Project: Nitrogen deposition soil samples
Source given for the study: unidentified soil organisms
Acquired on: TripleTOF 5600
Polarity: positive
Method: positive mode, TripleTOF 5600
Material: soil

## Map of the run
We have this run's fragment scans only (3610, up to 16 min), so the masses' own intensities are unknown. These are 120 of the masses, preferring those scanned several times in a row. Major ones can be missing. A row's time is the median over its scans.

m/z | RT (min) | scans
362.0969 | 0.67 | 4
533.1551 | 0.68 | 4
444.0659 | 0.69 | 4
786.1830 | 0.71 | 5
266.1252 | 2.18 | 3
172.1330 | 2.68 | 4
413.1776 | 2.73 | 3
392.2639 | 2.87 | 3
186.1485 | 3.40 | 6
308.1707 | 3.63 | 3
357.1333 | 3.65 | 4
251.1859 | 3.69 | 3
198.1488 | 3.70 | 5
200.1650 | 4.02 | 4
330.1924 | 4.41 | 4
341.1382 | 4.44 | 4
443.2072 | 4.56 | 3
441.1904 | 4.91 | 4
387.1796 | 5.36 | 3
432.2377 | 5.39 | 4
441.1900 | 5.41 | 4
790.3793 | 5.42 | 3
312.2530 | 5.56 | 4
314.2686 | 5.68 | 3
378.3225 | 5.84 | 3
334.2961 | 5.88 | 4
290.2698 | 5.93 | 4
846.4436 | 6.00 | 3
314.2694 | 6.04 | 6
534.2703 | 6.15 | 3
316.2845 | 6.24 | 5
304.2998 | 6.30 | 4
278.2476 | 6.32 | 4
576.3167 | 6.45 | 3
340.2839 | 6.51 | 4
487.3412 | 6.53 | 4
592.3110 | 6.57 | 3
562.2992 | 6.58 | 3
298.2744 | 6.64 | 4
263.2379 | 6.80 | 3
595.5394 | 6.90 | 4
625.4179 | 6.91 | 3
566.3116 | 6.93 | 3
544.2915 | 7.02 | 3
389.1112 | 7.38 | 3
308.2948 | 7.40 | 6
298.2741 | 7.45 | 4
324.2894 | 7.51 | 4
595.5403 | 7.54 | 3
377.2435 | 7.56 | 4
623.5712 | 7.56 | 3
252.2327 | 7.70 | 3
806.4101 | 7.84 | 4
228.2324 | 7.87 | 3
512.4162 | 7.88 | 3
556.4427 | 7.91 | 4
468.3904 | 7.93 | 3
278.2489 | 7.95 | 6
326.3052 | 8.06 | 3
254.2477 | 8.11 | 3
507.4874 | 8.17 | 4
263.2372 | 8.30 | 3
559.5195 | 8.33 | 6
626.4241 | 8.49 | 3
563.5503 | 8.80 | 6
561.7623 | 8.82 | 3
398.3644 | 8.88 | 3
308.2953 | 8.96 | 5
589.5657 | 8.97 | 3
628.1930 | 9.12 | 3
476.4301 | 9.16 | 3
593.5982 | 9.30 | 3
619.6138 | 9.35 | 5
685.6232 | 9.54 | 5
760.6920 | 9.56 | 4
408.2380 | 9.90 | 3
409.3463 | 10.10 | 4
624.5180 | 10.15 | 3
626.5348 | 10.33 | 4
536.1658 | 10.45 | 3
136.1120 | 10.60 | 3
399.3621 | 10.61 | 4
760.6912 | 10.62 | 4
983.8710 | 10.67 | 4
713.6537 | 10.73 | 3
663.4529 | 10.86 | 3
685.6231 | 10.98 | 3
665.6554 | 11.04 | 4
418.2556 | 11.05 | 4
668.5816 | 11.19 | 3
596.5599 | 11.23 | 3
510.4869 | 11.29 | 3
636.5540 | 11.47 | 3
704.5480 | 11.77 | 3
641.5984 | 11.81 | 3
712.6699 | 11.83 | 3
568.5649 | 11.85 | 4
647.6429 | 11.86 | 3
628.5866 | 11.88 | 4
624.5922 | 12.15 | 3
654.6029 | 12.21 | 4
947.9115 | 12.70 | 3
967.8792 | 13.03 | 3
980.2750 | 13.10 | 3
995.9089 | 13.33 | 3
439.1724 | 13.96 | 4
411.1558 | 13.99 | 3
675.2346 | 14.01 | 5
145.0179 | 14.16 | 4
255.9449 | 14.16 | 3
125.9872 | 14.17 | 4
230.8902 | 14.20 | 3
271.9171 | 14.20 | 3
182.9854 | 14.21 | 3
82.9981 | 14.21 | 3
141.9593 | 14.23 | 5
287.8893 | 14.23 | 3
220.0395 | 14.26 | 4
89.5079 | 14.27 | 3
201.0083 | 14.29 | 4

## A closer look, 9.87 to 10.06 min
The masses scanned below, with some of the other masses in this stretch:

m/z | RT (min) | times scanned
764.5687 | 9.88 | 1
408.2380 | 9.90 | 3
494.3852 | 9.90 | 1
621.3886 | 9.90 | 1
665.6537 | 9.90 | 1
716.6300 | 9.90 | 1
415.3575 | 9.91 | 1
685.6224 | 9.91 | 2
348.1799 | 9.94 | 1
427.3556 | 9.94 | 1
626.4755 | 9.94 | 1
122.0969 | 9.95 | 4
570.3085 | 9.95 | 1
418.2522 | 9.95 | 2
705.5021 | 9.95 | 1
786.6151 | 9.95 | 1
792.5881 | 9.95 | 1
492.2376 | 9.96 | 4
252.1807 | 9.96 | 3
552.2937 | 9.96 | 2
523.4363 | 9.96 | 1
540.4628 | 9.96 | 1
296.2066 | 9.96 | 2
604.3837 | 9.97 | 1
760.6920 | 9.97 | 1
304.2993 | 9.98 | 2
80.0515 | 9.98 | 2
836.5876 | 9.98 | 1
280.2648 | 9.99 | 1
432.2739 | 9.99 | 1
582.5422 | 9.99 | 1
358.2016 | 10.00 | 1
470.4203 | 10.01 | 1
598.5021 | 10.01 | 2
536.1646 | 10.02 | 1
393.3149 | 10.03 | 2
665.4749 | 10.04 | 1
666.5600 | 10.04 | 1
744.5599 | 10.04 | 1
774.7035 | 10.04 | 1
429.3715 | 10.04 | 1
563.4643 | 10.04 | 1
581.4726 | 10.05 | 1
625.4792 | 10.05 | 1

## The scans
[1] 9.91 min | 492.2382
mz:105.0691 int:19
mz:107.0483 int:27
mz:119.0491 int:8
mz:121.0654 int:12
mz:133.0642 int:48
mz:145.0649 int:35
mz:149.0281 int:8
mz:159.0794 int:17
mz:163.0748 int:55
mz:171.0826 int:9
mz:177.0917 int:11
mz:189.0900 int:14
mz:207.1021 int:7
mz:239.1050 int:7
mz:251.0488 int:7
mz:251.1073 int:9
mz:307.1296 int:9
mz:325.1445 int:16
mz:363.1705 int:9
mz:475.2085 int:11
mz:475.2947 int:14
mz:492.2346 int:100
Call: Ion C29H34NO6+, likely [M+NH4]+ of C29H30O6; structure open.
Fragment ions:
- 105.0691 C8H9+
- 107.0483 C7H7O+
- 119.0491 C8H7O+
- 121.0654 C8H9O+
- 133.0642 C9H9O+
- 145.0649 C10H9O+
- 159.0794 C11H11O+
- 163.0748 C10H11O2+
- 177.0917 C11H13O2+
- 189.0900 C12H13O2+
- 207.1021 C12H15O3+
- 239.1050 C16H15O2+
- 251.1073 C17H15O2+
- 325.1445 C20H21O4+
- 475.2085 C29H31O6+
- 492.2346 precursor
Structure candidates for C29H30O6 [M+NH4]+, most likely first:
- c1ccc(OCC2CO2)c(Cc2cccc(Cc3ccccc3OCC3CO3)c2OCC2CO2)c1: 9%
- CC(c1ccc(OCC2CO2)cc1)(c1ccc(OCC2CO2)cc1)c1ccc(OCC2CO2)cc1: 6%
- c1cc(OCC2CO2)ccc1Cc1ccc(Cc2ccc(OCC3CO3)cc2)c(OCC2CO2)c1: 4%
- none of these: 81%

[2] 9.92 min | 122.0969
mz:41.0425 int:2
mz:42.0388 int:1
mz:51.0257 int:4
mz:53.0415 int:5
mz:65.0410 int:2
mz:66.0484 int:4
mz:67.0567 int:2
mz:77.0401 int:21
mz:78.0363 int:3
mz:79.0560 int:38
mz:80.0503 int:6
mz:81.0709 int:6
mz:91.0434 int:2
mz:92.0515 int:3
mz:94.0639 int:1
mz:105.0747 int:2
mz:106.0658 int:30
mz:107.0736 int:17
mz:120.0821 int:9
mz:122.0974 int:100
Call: Composition C8H12N+; not identified further. This scan alone may not settle the call.

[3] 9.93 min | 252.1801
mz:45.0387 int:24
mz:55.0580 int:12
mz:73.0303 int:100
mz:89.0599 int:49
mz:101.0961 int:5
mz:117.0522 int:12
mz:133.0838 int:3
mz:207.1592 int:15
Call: Composition C11H26NO5+; not identified further. This ion alone may not settle the call. Some main peaks are unassigned, so the spectrum may be mixed.

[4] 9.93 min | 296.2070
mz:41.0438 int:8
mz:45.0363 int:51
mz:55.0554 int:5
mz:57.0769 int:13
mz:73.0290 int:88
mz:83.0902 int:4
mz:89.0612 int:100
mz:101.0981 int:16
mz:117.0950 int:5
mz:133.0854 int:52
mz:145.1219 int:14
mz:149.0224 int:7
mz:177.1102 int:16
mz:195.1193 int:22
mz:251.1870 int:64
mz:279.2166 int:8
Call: Mass differences fit CH3NO to 251.1870. Low-mass fragments fit 89.0612 C4H9O2+, 73.0290 C3H5O2+, 55.0554 C4H7+. Commonly read as 89.0612 (polyethylene glycol unit), though other structures fit. Formula: undetermined. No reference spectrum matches.

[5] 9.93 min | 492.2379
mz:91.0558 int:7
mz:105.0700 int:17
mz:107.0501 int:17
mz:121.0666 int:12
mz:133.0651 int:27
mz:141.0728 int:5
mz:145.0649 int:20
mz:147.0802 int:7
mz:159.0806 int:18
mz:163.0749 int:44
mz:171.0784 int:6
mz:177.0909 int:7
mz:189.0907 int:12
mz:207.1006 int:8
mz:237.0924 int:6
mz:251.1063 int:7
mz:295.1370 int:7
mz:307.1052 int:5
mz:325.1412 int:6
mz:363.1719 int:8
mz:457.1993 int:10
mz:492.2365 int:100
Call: Ion C29H34NO6+, likely [M+NH4]+ of C29H30O6; structure open.
Fragment ions:
- 105.0700 C8H9+
- 107.0501 C7H7O+
- 133.0651 C9H9O+
- 145.0649 C10H9O+
- 147.0802 C10H11O+
- 159.0806 C11H11O+
- 163.0749 C10H11O2+
- 177.0909 C11H13O2+
- 189.0907 C12H13O2+
- 207.1006 C12H15O3+
- 237.0924 C16H13O2+
- 251.1063 C17H15O2+
- 325.1412 C20H21O4+
- 363.1719 C27H23O+
- 457.1993 C29H29O5+
- 492.2365 precursor
Structure candidates for C29H30O6 [M+NH4]+, most likely first:
- c1ccc(OCC2CO2)c(Cc2cccc(Cc3ccccc3OCC3CO3)c2OCC2CO2)c1: 9%
- CC(c1ccc(OCC2CO2)cc1)(c1ccc(OCC2CO2)cc1)c1ccc(OCC2CO2)cc1: 6%
- c1cc(OCC2CO2)ccc1Cc1ccc(Cc2ccc(OCC3CO3)cc2)c(OCC2CO2)c1: 4%
- none of these: 81%

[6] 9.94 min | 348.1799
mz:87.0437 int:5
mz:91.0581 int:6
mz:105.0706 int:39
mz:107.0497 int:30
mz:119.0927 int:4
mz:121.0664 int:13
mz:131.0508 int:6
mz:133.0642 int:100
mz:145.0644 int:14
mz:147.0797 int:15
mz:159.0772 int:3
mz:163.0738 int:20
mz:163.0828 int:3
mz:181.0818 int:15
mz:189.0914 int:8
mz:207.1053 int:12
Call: Ion C19H26NO5+, likely [M+NH4]+ of C19H22O5; structure open.
Fragment ions:
- 87.0437 C4H7O2+
- 105.0706 C8H9+
- 107.0497 C7H7O+
- 133.0642 C9H9O+
- 145.0644 C10H9O+
- 147.0797 C10H11O+
- 163.0738 C10H11O2+
- 189.0914 C12H13O2+
Structure candidates for C19H22O5 [M+NH4]+, most likely first:
- OCC(O)COc1ccc(Cc2ccc(OCC3CO3)cc2)cc1: 14%
- OCC(O)COc1ccccc1Cc1ccccc1OCC1CO1: 6%
- OCC(O)COc1ccccc1Cc1ccc(OCC2CO2)cc1: 5%
- none of these: 75%

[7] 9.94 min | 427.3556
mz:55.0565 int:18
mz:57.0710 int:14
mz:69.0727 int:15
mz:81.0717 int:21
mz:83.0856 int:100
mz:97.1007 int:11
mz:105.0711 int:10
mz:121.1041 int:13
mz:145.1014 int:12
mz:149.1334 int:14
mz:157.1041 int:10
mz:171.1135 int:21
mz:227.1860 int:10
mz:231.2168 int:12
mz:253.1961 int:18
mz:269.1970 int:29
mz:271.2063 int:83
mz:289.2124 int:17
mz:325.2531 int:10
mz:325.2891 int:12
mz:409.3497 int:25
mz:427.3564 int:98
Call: Tentative composition C29H47O2+.
Fragment ions:
- 57.0710 C4H9+
- 83.0856 C6H11+
- 97.1007 C7H13+
- 105.0711 C8H9+
- 145.1014 C11H13+
- 149.1334 C11H17+
- 253.1961 C19H25+
- 271.2063 C19H27O+
- 325.2531 C23H33O+
- 325.2891 C24H37+
- 409.3497 C29H45O+
- 427.3564 precursor

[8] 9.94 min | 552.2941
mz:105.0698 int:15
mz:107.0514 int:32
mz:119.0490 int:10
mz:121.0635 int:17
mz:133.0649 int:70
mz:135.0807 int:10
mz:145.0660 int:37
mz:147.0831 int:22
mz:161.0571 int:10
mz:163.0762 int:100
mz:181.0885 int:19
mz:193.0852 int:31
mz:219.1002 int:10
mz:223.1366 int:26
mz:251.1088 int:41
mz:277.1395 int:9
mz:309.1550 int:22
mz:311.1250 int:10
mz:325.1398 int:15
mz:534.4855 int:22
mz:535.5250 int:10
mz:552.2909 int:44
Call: Tentative composition C32H42NO7+.
Fragment ions:
- 105.0698 C8H9+
- 119.0490 C8H7O+
- 121.0635 C8H9O+
- 133.0649 C9H9O+
- 135.0807 C9H11O+
- 145.0660 C10H9O+
- 163.0762 C10H11O2+
- 193.0852 C11H13O3+
- 219.1002 C13H15O3+
- 251.1088 C17H15O2+
- 311.1250 C19H19O4+
- 552.2909 precursor

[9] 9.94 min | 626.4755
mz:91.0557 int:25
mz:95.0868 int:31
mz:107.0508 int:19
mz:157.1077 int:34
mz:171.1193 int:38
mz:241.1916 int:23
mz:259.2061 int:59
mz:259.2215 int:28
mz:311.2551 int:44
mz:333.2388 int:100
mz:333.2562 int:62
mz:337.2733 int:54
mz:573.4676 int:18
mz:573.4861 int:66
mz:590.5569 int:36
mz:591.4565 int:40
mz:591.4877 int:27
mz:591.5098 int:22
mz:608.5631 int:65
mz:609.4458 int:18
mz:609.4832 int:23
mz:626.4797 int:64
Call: Tentative composition C39H64NO5+. This scan alone may not settle the call. Some main peaks are unassigned, so the spectrum may be mixed.

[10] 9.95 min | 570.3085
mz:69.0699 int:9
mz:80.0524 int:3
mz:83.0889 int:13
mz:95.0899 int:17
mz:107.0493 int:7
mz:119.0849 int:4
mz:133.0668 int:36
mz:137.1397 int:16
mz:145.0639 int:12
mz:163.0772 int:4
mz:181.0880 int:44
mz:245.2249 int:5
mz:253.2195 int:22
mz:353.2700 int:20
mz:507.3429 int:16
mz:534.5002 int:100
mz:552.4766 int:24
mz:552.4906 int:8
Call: Tentative composition C32H44NO8+. This ion alone may not settle the call. Some main peaks are unassigned, so the spectrum may be mixed.

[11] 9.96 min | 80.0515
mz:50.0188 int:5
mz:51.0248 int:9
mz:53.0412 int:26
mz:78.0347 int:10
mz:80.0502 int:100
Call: Composition C5H6N+; not identified further.

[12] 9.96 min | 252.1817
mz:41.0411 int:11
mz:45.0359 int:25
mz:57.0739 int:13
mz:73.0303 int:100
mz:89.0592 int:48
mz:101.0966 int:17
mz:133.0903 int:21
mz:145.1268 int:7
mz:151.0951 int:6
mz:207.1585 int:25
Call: Tentative composition C11H26NO5+. This ion alone may not settle the call. Some main peaks are unassigned, so the spectrum may be mixed.

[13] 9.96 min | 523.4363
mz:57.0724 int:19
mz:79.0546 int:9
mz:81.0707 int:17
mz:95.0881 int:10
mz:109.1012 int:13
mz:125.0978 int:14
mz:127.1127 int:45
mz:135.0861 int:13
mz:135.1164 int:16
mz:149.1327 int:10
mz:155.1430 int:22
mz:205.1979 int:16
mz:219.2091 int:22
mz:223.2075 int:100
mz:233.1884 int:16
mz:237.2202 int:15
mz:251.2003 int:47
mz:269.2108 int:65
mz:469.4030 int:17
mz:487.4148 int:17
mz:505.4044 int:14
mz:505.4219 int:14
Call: Tentative composition C32H59O5+.
Fragment ions:
- 79.0546 C6H7+
- 81.0707 C6H9+
- 109.1012 C8H13+
- 127.1127 C8H15O+
- 135.1164 C10H15+
- 149.1327 C11H17+
- 155.1430 C10H19O+
- 219.2091 C16H27+
- 223.2075 C15H27O+
- 233.1884 C16H25O+
- 237.2202 C16H29O+
- 251.2003 C16H27O2+
- 269.2108 C16H29O3+
- 469.4030 C32H53O2+
- 487.4148 C32H55O3+
- 505.4219 C32H57O4+

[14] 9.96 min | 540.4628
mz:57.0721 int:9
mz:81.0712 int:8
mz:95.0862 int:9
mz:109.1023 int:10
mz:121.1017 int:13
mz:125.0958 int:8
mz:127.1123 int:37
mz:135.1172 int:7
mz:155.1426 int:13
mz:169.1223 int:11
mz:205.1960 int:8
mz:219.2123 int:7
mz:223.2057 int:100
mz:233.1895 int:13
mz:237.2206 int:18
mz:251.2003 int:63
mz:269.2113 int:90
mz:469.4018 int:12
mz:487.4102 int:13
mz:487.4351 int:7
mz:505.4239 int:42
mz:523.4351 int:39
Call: Ion C32H62NO5+, likely [M+NH4]+ of C32H58O5; structure open.
Fragment ions:
- 81.0712 C6H9+
- 95.0862 C7H11+
- 109.1023 C8H13+
- 121.1017 C9H13+
- 125.0958 C8H13O+
- 127.1123 C8H15O+
- 135.1172 C10H15+
- 155.1426 C10H19O+
- 169.1223 C10H17O2+
- 205.1960 C15H25+
- 219.2123 C16H27+
- 223.2057 C15H27O+
- 233.1895 C16H25O+
- 237.2206 C16H29O+
- 251.2003 C16H27O2+
- 269.2113 C16H29O3+
- 469.4018 C32H53O2+
- 487.4102 C32H55O3+
- 487.4351 C29H59O5+
- 505.4239 C32H57O4+
- 523.4351 C32H59O5+

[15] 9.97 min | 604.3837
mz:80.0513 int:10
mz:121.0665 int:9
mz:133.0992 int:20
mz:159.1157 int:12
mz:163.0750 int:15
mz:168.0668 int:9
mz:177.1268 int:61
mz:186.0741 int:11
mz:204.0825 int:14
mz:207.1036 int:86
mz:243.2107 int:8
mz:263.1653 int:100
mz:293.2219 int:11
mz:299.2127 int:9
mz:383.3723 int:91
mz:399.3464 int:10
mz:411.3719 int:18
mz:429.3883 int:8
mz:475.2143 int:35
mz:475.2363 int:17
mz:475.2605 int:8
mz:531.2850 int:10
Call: Tentative composition C34H54NO8+. Class: Benzene and substituted derivatives.
Fragment ions:
- 159.1157 C12H15+
- 163.0750 C10H11O2+
- 168.0668 C8H10NO3+
- 177.1268 C12H17O+
- 204.0825 C15H10N+
- 243.2107 C18H27+
- 263.1653 C16H23O3+
- 399.3464 C24H47O4+
- 475.2363 C26H35O8+

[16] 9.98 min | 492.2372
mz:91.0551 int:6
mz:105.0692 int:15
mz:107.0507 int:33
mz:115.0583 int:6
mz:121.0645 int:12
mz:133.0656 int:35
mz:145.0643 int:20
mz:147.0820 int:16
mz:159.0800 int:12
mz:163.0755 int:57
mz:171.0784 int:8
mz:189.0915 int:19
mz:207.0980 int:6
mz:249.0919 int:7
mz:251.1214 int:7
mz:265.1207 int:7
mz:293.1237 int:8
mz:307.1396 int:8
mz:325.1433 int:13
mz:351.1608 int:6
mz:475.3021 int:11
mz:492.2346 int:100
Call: Ion C29H34NO6+, likely [M+NH4]+ of C29H30O6; structure open.
Fragment ions:
- 91.0551 C7H7+
- 105.0692 C8H9+
- 121.0645 C8H9O+
- 133.0656 C9H9O+
- 145.0643 C10H9O+
- 159.0800 C11H11O+
- 163.0755 C10H11O2+
- 189.0915 C12H13O2+
- 249.0919 C17H13O2+
- 265.1207 C18H17O2+
- 325.1433 C20H21O4+
- 351.1608 C22H23O4+
- 492.2346 precursor
Structure candidates for C29H30O6 [M+NH4]+, most likely first:
- c1ccc(OCC2CO2)c(Cc2cccc(Cc3ccccc3OCC3CO3)c2OCC2CO2)c1: 9%
- CC(c1ccc(OCC2CO2)cc1)(c1ccc(OCC2CO2)cc1)c1ccc(OCC2CO2)cc1: 6%
- c1cc(OCC2CO2)ccc1Cc1ccc(Cc2ccc(OCC3CO3)cc2)c(OCC2CO2)c1: 4%
- none of these: 81%

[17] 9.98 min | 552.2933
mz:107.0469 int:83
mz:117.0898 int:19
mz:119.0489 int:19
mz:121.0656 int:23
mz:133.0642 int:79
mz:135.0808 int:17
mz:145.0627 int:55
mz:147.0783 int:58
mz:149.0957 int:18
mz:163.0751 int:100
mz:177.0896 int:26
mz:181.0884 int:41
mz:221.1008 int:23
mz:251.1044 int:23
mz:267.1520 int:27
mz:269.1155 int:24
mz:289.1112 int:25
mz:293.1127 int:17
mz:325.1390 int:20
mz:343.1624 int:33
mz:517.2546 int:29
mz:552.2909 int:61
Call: Tentative composition C32H42NO7+.
Fragment ions:
- 117.0898 C6H13O2+
- 119.0489 C8H7O+
- 121.0656 C8H9O+
- 133.0642 C9H9O+
- 135.0808 C9H11O+
- 149.0957 C10H13O+
- 163.0751 C10H11O2+
- 177.0896 C11H13O2+
- 221.1008 C9H17O6+
- 251.1044 C17H15O2+
- 269.1155 C17H17O3+
- 517.2546 C32H37O6+
- 552.2909 precursor

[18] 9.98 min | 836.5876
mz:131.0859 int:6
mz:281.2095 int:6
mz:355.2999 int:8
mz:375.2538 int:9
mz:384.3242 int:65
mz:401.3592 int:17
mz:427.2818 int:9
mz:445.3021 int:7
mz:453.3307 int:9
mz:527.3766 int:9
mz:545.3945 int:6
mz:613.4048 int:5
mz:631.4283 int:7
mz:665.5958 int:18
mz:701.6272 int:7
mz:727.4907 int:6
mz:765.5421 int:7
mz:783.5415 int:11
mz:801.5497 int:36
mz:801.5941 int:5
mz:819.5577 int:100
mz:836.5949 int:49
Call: Tentative composition C47H82NO11+. This scan alone may not settle the call.
Fragment ions:
- 131.0859 C10H11+
- 281.2095 C17H29O3+
- 355.2999 C25H39O+
- 375.2538 C23H35O4+
- 384.3242 C26H42NO+
- 401.3592 C24H49O4+
- 427.2818 C27H39O4+
- 783.5415 C47H75O9+
- 801.5497 C47H77O10+
- 819.5577 C47H79O11+
- 836.5949 precursor

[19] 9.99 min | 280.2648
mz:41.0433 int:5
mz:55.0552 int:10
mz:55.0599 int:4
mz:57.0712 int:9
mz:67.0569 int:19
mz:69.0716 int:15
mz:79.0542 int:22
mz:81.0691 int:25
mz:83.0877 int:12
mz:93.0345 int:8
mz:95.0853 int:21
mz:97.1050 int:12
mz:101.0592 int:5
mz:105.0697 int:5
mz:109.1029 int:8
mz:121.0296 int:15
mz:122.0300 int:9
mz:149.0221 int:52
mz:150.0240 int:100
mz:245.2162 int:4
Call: Tentative composition C18H34NO+. This scan alone may not settle the call. Some main peaks are unassigned, so the spectrum may be mixed.

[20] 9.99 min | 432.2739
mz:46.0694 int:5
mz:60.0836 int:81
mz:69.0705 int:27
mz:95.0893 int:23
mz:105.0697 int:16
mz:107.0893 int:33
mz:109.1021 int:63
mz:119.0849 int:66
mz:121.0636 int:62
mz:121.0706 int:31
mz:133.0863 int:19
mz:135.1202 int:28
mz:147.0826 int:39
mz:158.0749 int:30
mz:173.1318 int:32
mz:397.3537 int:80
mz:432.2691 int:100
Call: Low-mass fragments fit 109.1021 C8H13+, 105.0697 C8H9+, 69.0705 C5H9+. Formula: undetermined. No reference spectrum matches.

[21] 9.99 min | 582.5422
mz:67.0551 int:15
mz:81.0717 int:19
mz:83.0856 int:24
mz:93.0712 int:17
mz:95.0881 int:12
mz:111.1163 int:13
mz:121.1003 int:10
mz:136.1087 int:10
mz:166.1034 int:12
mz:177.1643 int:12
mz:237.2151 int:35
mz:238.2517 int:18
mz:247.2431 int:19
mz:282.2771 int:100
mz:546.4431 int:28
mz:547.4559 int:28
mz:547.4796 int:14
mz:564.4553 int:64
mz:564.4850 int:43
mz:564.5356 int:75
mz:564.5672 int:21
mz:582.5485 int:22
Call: Low-mass fragments fit 111.1163 C8H15+, 93.0712 C7H9+, 83.0856 C6H11+, 67.0551 C5H7+. Formula: undetermined. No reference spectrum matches.

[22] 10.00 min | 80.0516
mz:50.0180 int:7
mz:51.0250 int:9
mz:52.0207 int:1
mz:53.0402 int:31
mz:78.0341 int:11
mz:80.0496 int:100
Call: Composition C5H6N+; not identified further.

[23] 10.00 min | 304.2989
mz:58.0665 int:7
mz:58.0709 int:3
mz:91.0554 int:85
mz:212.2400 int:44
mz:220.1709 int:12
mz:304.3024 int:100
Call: Composition C21H38N+; not identified further. This scan alone may not settle the call.
Fragment ions:
- 58.0665 C3H8N+
- 91.0554 C7H7+
- 304.3024 precursor

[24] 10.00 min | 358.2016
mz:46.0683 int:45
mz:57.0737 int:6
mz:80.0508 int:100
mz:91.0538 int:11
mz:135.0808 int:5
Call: Tentative composition C21H28NO4+.
Fragment ions:
- 80.0508 C5H6N+
- 91.0538 C7H7+
- 135.0808 C9H11O+
Structure candidates for C21H27NO4 [M+H]+, most likely first:
- CCCC(CC(=O)CC(=O)CCc1ccc(O)c(OC)c1)c1cc[nH]c1: 11%
- none of these: 89%

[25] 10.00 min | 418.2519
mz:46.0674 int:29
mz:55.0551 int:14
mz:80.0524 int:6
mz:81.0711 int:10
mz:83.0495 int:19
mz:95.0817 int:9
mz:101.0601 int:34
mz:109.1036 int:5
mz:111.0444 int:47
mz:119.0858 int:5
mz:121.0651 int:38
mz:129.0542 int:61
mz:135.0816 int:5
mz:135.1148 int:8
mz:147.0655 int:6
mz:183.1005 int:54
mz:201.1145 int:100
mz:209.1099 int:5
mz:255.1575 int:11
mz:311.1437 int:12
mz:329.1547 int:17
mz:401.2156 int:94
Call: Low-mass fragments fit 81.0711 C6H9+, 55.0551 C4H7+. Candidate ion formulas, none certain: C23H36N3O2S+, score 0.09. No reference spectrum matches.

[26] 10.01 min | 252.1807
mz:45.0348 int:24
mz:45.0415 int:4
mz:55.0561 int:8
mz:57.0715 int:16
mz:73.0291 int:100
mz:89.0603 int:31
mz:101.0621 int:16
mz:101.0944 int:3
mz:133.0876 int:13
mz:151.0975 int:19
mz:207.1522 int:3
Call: [M+NH4]+ of C11H22O5; best candidate, uncertain: 2-[2-(2-butoxyethoxy)ethoxy]ethyl formate, CCCCOCCOCCOCCOC=O.
Fragment ions:
- 45.0348 C2H5O+
- 73.0291 C3H5O2+
- 89.0603 C4H9O2+
- 151.0975 C6H15O4+
Structure candidates for C11H22O5 [M+NH4]+, most likely first:
- 2-[2-(2-butoxyethoxy)ethoxy]ethyl formate, CCCCOCCOCCOCCOC=O: 52%
- none of these: 48%

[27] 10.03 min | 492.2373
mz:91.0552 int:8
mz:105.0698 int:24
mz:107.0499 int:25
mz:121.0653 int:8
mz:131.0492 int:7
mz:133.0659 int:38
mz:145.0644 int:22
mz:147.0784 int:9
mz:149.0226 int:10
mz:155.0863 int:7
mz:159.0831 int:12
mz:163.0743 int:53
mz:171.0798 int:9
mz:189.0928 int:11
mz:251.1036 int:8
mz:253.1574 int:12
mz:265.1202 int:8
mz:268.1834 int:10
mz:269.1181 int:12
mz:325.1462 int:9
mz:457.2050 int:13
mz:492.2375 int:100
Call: Ion C29H34NO6+, likely [M+NH4]+ of C29H30O6; structure open.
Fragment ions:
- 91.0552 C7H7+
- 105.0698 C8H9+
- 107.0499 C7H7O+
- 121.0653 C8H9O+
- 131.0492 C9H7O+
- 133.0659 C9H9O+
- 145.0644 C10H9O+
- 149.0226 C8H5O3+
- 155.0863 C12H11+
- 163.0743 C10H11O2+
- 171.0798 C12H11O+
- 253.1574 C18H21O+
- 265.1202 C18H17O2+
- 269.1181 C17H17O3+
- 457.2050 C29H29O5+
- 492.2375 precursor
Structure candidates for C29H30O6 [M+NH4]+, most likely first:
- c1ccc(OCC2CO2)c(Cc2cccc(Cc3ccccc3OCC3CO3)c2OCC2CO2)c1: 9%
- CC(c1ccc(OCC2CO2)cc1)(c1ccc(OCC2CO2)cc1)c1ccc(OCC2CO2)cc1: 6%
- c1cc(OCC2CO2)ccc1Cc1ccc(Cc2ccc(OCC3CO3)cc2)c(OCC2CO2)c1: 4%
- none of these: 81%

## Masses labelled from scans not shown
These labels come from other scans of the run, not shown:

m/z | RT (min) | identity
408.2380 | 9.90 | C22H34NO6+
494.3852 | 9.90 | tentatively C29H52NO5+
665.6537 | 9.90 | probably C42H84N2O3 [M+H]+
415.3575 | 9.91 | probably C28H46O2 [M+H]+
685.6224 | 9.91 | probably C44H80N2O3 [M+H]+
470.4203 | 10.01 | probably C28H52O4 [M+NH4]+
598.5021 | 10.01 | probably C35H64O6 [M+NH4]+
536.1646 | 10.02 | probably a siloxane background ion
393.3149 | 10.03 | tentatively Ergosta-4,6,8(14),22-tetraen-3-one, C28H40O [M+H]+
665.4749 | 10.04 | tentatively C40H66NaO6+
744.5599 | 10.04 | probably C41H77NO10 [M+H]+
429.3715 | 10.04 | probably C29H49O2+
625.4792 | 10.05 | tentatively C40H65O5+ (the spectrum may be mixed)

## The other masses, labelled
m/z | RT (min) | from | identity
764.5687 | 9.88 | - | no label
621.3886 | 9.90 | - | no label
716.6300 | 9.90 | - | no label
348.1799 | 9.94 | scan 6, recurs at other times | probably C19H22O5 [M+NH4]+ (perhaps background, or a peak's tail)
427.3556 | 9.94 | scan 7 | tentatively C29H47O2+
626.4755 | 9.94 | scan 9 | tentatively C39H64NO5+ (the spectrum may be mixed)
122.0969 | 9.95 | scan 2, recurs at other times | probably C8H12N+ (perhaps background, or a peak's tail)
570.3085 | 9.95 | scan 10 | tentatively C32H44NO8+ (the spectrum may be mixed)
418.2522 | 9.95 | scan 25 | no label
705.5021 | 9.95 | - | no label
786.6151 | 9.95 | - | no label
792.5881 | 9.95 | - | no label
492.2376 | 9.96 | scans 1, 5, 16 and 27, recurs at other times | probably C29H30O6 [M+NH4]+ (perhaps background, or a peak's tail)
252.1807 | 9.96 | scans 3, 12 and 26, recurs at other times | tentatively 2-[2-(2-butoxyethoxy)ethoxy]ethyl formate, C11H22O5 [M+NH4]+, usually a lab contaminant (perhaps background, or a peak's tail)
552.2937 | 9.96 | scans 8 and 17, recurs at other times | tentatively C32H42NO7+ (perhaps background, or a peak's tail)
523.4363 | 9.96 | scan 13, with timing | probably [M+H]+ of the molecule that gives 540.4628 (C32H58O5)
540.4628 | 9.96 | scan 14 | probably C32H58O5 [M+NH4]+
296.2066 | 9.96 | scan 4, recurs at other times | no label (perhaps background, or a peak's tail)
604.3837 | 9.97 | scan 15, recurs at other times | tentatively C34H54NO8+ (perhaps background, or a peak's tail)
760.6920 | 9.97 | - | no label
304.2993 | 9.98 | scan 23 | probably C21H38N+
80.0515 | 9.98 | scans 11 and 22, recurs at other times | probably C5H6N+ (perhaps background, or a peak's tail)
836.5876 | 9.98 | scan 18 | tentatively C47H82NO11+
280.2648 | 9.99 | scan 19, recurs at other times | tentatively C18H34NO+ (the spectrum may be mixed) (perhaps background, or a peak's tail)
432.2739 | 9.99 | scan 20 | no label
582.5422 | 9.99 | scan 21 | no label
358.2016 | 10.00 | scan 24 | tentatively C21H28NO4+
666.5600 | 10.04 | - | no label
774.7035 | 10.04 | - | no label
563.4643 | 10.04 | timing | probably [M+H-H2O]+ of the molecule that gives 598.5021 (C35H64O6)
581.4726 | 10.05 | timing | probably [M+H]+ of the molecule that gives 598.5021 (C35H64O6)

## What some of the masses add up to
- At 9.96 min, 2 masses probably come from one molecule, C32H58O5: 540.4628 [M+NH4]+ and 523.4363 [M+H]+.
- At 10.01 min, 3 masses probably come from one molecule, C35H64O6: 598.5021 [M+NH4]+, 581.4726 [M+H]+ and 563.4643 [M+H-H2O]+.